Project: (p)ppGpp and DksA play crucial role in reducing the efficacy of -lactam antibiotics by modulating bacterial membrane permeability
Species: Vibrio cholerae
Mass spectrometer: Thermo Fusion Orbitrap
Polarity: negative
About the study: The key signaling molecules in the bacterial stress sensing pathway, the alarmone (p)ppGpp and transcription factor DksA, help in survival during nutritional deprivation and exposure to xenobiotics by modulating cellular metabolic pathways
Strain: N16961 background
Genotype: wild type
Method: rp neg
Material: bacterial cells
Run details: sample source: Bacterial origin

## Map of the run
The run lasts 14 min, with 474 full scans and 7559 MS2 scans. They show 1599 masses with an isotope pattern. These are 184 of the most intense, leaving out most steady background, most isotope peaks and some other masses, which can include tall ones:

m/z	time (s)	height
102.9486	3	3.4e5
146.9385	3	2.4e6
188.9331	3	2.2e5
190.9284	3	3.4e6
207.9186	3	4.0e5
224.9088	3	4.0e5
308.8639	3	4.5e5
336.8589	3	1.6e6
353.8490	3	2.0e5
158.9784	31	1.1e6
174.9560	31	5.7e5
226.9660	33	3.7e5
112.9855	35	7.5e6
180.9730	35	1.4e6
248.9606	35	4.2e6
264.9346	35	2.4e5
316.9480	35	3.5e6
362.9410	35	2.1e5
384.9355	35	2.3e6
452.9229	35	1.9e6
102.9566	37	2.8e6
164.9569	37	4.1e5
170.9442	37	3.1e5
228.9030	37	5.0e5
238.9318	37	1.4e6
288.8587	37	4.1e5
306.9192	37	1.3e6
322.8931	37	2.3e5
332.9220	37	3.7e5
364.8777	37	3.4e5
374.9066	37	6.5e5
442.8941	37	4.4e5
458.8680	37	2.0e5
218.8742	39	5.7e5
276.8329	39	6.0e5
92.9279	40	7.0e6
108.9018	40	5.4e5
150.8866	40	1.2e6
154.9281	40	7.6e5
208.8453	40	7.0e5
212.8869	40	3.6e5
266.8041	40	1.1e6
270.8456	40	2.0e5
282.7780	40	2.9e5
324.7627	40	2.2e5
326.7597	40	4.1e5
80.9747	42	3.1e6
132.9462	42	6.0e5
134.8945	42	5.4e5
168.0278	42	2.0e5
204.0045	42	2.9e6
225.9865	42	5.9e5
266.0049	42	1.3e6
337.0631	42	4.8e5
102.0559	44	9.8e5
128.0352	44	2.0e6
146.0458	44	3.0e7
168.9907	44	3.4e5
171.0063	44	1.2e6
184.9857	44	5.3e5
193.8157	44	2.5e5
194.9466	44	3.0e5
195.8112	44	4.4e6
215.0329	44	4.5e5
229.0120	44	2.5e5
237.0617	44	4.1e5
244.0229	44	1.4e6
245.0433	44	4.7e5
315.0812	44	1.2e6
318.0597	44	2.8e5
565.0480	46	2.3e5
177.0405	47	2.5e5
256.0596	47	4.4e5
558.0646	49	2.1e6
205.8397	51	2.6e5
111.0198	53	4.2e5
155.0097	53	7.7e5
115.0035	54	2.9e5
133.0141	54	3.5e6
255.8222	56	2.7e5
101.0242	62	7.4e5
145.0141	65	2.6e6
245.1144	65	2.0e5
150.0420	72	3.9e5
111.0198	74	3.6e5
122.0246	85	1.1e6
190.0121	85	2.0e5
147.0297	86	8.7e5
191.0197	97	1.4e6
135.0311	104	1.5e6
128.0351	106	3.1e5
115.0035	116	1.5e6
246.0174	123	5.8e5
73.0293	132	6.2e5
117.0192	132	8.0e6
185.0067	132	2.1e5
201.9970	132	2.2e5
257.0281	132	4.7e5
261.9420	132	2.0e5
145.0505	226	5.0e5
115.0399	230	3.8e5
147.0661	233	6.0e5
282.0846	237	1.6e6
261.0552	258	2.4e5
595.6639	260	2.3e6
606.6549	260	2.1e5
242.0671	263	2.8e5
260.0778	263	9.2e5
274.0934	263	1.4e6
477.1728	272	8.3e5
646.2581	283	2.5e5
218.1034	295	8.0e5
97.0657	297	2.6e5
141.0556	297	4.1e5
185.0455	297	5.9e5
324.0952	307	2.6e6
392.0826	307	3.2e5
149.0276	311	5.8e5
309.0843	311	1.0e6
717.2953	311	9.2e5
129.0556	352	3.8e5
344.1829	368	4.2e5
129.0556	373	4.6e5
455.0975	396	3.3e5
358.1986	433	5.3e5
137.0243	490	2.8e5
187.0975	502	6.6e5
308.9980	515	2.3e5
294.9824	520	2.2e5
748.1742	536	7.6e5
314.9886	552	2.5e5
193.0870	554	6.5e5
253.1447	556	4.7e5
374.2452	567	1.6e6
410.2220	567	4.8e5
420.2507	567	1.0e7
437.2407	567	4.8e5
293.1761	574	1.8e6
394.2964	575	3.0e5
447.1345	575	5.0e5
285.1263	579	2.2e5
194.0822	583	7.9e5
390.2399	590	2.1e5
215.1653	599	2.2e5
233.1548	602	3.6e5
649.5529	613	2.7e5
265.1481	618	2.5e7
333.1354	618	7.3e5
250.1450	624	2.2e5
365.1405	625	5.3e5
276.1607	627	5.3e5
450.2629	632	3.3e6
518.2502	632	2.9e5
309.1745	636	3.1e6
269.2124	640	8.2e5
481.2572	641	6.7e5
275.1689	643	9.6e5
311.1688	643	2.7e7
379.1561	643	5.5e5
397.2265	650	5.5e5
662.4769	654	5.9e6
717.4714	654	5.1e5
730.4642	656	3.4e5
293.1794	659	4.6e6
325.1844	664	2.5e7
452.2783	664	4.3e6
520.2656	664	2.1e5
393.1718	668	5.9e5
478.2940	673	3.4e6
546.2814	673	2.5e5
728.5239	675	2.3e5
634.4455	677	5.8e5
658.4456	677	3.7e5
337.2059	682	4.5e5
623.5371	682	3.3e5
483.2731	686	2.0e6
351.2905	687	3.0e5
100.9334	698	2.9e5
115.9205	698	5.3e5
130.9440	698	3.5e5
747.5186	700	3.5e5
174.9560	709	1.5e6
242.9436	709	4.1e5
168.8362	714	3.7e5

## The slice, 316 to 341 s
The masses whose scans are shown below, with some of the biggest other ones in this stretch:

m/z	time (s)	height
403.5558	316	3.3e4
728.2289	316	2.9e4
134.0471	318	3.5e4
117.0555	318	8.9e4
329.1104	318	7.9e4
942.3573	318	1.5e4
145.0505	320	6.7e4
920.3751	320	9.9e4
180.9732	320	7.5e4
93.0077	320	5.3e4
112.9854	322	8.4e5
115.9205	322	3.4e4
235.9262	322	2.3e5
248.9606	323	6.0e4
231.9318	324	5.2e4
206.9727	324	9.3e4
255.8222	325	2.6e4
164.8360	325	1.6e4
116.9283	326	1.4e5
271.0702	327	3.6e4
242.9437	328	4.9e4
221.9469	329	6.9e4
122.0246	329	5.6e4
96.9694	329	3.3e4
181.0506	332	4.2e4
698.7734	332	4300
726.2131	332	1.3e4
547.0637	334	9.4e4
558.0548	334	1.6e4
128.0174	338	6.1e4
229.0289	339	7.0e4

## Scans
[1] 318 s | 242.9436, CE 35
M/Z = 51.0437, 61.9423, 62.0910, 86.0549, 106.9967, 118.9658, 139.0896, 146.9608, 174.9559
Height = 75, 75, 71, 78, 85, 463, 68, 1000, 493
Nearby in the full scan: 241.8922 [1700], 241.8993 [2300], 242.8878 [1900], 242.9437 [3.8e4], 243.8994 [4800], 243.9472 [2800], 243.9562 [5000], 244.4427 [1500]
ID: Reads as inorganic or metal-containing ion. (p = 0.80)

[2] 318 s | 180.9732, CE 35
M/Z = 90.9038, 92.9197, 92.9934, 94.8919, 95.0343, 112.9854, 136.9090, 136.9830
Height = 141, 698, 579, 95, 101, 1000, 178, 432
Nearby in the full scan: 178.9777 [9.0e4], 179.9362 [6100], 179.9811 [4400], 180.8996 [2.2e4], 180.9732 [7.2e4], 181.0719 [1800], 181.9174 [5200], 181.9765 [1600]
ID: Reads as inorganic or metal-containing ion. (p = 0.80)

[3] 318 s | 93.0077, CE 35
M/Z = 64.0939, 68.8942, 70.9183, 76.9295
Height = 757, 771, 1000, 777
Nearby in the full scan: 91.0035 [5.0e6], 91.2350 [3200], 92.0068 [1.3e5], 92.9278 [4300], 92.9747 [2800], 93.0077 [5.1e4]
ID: Reads as inorganic or metal-containing ion. (p = 0.65)

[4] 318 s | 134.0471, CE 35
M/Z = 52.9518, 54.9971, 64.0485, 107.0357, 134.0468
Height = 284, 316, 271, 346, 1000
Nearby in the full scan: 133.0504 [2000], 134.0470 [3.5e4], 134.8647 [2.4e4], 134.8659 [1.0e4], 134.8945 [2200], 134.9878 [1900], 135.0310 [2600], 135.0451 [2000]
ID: Neutral losses: HCN to 107.0357. Ion formula probably C5H4N5-.

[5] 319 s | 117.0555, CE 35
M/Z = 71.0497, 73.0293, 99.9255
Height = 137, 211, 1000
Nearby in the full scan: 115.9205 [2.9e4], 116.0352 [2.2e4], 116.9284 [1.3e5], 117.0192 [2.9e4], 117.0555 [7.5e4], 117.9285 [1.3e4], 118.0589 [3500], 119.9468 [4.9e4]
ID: Assigned ions: 73.0293 C3H5O2-, 71.0497 C4H7O-. Ion formula C5H9O3-; adduct and structure open. Much of the strong signal is not assigned to this ion. The spectrum may be mixed.

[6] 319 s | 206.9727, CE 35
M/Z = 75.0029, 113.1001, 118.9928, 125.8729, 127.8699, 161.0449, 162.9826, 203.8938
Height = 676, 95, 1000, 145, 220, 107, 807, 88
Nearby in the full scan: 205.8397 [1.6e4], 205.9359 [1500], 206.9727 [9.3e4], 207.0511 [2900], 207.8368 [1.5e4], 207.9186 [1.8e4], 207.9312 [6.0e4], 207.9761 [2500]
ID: Reads as inorganic or metal-containing ion. A better scan would help confirm this. (p = 0.78)

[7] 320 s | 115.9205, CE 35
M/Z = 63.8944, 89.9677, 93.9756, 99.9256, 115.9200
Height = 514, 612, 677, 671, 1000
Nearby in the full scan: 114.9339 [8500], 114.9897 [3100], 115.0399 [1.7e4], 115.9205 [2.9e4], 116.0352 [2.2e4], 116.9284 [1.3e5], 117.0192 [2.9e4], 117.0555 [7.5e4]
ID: Reads as inorganic or metal-containing ion. (p = 0.65)

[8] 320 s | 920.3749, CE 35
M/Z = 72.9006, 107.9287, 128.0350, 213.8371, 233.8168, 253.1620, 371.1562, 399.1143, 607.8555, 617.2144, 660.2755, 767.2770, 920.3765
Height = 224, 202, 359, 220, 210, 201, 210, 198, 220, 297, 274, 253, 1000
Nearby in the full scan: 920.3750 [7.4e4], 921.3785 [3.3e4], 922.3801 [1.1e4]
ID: [M-H]- of C37H59N7O20; a weak lead is (NAG)(anNAM)-AemA, CC(=O)NC1C(OC2C3COC(O3)C(NC(C)=O)C2OC(C)C(=O)NC(C)C(=O)NC(CCC(=O)NC(CCCC(N)C(=O)O)C(=O)NC(C)C(=O)O)C(=O)O)OC(CO)C(O)C1O or something close to it. A better scan would help confirm this. (p = 0.66)

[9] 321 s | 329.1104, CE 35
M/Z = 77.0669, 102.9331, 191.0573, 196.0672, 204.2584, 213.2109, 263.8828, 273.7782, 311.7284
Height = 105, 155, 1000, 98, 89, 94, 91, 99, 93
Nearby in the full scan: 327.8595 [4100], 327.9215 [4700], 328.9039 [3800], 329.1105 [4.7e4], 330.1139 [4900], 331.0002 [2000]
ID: Formula candidates: C12H17N4O7-, score 0.51. If right, neutral C12H18N4O7, [M-H]-. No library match.

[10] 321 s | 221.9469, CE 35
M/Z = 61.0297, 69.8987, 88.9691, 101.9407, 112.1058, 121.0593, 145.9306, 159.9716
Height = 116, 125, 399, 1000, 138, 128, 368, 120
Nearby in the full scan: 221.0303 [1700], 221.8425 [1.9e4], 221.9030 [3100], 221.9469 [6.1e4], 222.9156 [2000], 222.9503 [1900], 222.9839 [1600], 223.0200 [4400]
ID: Probably not a sample metabolite as such: iron adduct ion, FeC4H6O7-. (p = 0.66)

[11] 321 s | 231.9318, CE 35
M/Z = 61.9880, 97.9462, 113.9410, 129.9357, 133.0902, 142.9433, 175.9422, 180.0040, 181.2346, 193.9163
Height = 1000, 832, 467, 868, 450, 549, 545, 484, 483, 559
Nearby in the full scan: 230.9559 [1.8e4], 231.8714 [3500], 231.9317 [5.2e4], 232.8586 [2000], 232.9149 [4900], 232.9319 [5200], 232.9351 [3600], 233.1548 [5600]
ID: Reads as inorganic or metal-containing ion. (p = 0.80)

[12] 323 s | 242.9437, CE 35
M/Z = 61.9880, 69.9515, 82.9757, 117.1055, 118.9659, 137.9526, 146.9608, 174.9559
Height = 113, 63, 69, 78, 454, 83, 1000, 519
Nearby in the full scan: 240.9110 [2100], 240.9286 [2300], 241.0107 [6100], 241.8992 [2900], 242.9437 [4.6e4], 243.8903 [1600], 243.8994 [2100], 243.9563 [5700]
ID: Reads as inorganic or metal-containing ion. A better scan would help confirm this. (p = 0.78)

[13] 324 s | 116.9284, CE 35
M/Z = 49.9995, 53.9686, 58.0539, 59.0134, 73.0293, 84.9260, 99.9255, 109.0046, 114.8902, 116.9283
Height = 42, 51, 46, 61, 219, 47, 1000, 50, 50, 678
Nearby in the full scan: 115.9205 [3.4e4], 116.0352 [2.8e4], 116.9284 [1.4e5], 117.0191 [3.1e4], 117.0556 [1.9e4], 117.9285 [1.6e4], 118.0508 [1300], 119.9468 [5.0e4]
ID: Reads as inorganic or metal-containing ion. A better scan would help confirm this. (p = 0.78)

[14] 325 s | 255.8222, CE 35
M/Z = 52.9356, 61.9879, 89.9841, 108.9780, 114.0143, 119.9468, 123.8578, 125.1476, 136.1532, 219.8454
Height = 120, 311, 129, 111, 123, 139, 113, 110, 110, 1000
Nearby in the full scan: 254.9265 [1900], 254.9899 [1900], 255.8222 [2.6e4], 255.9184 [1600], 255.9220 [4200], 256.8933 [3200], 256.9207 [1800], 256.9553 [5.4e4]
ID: Reads as inorganic or metal-containing ion. A better scan would help confirm this. (p = 0.78)

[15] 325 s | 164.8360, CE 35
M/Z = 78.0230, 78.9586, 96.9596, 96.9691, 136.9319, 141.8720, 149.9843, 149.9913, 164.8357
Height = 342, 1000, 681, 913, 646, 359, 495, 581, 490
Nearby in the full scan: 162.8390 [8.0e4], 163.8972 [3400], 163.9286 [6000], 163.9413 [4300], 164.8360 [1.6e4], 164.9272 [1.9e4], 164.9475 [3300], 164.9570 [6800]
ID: Reads as inorganic or metal-containing ion. (p = 0.80) The spectrum may be mixed.

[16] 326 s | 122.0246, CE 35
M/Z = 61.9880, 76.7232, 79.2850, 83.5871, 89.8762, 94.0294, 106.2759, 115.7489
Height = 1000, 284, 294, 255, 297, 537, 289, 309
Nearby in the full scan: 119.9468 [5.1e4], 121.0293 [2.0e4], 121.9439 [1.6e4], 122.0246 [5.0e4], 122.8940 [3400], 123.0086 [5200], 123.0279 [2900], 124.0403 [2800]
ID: Neutral losses: CO to 94.0294. Ion formula probably C6H4NO2-. A better scan would help confirm this. Much of the strong signal is not assigned to this ion.

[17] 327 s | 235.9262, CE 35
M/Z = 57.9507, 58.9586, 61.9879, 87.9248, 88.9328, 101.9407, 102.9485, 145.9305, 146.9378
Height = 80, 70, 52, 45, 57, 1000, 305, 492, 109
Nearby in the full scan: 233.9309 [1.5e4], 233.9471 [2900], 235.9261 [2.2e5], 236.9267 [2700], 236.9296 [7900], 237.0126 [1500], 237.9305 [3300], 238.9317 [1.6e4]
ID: Reads as inorganic or metal-containing ion. (p = 0.80)

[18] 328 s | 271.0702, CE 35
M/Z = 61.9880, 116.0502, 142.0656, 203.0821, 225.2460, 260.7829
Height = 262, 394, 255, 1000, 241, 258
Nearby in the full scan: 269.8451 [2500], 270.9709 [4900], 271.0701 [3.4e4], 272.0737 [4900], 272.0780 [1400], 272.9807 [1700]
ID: Ion formula probably C12H12N2NaO4-. This ion alone may not settle the call. (p = 0.82)

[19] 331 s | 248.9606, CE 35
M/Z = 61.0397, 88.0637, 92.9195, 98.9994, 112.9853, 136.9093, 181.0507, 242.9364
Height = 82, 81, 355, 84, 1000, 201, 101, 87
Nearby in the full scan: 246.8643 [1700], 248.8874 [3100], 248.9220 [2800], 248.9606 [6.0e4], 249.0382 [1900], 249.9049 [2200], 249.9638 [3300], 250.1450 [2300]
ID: Reads as inorganic or metal-containing ion. A better scan would help confirm this. (p = 0.78)

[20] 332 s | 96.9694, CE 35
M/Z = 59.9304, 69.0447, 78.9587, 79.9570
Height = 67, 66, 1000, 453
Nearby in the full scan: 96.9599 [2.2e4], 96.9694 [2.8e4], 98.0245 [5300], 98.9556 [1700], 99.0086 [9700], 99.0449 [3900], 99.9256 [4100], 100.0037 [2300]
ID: Reads as inorganic or metal-containing ion. (p = 0.65)

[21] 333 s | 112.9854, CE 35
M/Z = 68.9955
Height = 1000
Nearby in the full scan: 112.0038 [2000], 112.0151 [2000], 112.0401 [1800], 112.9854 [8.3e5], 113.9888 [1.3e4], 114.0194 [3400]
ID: Neutral losses: CO2 to 68.9955. Likely Trifluoroacetic acid, O=C(O)C(F)(F)F (C2HF3O2, [M-H]-). (p = 0.77). Class: Carboxylic acids and derivatives. A better scan would help confirm this.
Structure candidates for C2HF3O2 [M-H]-, most likely first:
- Trifluoroacetic acid, O=C(O)C(F)(F)F 0.77
- none of these 0.23

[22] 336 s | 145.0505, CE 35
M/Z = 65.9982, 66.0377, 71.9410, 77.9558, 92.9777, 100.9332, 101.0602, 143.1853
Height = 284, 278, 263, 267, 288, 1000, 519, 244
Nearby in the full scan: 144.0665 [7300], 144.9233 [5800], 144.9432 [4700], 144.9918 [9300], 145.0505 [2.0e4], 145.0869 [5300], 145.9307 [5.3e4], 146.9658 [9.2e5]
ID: Neutral losses: CO2 to 101.0602. Ion formula probably C6H9O4-. A better scan would help confirm this. Much of the strong signal is not assigned to this ion. The spectrum may be mixed.

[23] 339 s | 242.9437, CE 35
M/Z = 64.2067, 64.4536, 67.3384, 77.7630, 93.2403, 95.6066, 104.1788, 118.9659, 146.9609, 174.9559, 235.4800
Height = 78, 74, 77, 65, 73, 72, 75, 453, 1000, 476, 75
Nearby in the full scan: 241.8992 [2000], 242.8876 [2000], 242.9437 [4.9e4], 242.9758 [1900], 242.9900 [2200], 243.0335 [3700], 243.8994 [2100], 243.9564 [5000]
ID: Reads as inorganic or metal-containing ion. A better scan would help confirm this. (p = 0.78)

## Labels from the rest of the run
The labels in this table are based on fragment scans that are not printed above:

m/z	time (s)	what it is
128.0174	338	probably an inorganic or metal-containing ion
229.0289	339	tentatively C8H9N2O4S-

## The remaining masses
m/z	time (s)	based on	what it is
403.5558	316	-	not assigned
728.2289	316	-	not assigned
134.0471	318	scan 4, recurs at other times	tentatively C5H4N5- (perhaps background, or a peak's tail)
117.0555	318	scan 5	probably C5H9O3- (the spectrum may be mixed)
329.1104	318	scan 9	not assigned
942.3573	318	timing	probably [M+Na-2H]- of the molecule that gives 920.3751 (tentatively (NAG)(anNAM)-AemA or an isomer)
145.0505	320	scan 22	tentatively C6H9O4- (the spectrum may be mixed)
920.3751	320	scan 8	tentatively (NAG)(anNAM)-AemA or an isomer, C37H59N7O20 [M-H]-
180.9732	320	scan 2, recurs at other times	probably an inorganic or metal-containing ion (perhaps background, or a peak's tail)
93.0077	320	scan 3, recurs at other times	probably an inorganic or metal-containing ion (perhaps background, or a peak's tail)
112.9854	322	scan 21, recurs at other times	likely Trifluoroacetic acid, C2HF3O2 [M-H]-, usually a lab contaminant (perhaps background, or a peak's tail)
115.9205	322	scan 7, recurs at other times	probably an inorganic or metal-containing ion (perhaps background, or a peak's tail)
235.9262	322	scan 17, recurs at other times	probably an inorganic or metal-containing ion (perhaps background, or a peak's tail)
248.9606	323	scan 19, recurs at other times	probably an inorganic or metal-containing ion (perhaps background, or a peak's tail)
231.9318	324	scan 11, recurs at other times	probably an inorganic or metal-containing ion (perhaps background, or a peak's tail)
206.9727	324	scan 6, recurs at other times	probably an inorganic or metal-containing ion (perhaps background, or a peak's tail)
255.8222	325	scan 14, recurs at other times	probably an inorganic or metal-containing ion (perhaps background, or a peak's tail)
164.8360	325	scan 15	probably an inorganic or metal-containing ion
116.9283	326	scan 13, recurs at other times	probably an inorganic or metal-containing ion (perhaps background, or a peak's tail)
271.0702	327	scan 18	tentatively C12H12N2NaO4-
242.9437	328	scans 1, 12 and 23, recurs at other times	probably an inorganic or metal-containing ion (perhaps background, or a peak's tail)
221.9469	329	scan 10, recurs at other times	probably an iron adduct ion (perhaps background, or a peak's tail)
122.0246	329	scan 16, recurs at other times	tentatively C6H4NO2- (the spectrum may be mixed) (perhaps background, or a peak's tail)
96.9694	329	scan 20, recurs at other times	probably an inorganic or metal-containing ion (perhaps background, or a peak's tail)
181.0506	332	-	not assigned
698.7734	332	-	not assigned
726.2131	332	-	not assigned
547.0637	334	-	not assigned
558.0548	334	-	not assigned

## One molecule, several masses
- At 320 s, 2 masses probably come from one molecule, tentatively (NAG)(anNAM)-AemA or an isomer (C37H59N7O20): 920.3751 [M-H]- and 942.3573 [M+Na-2H]-.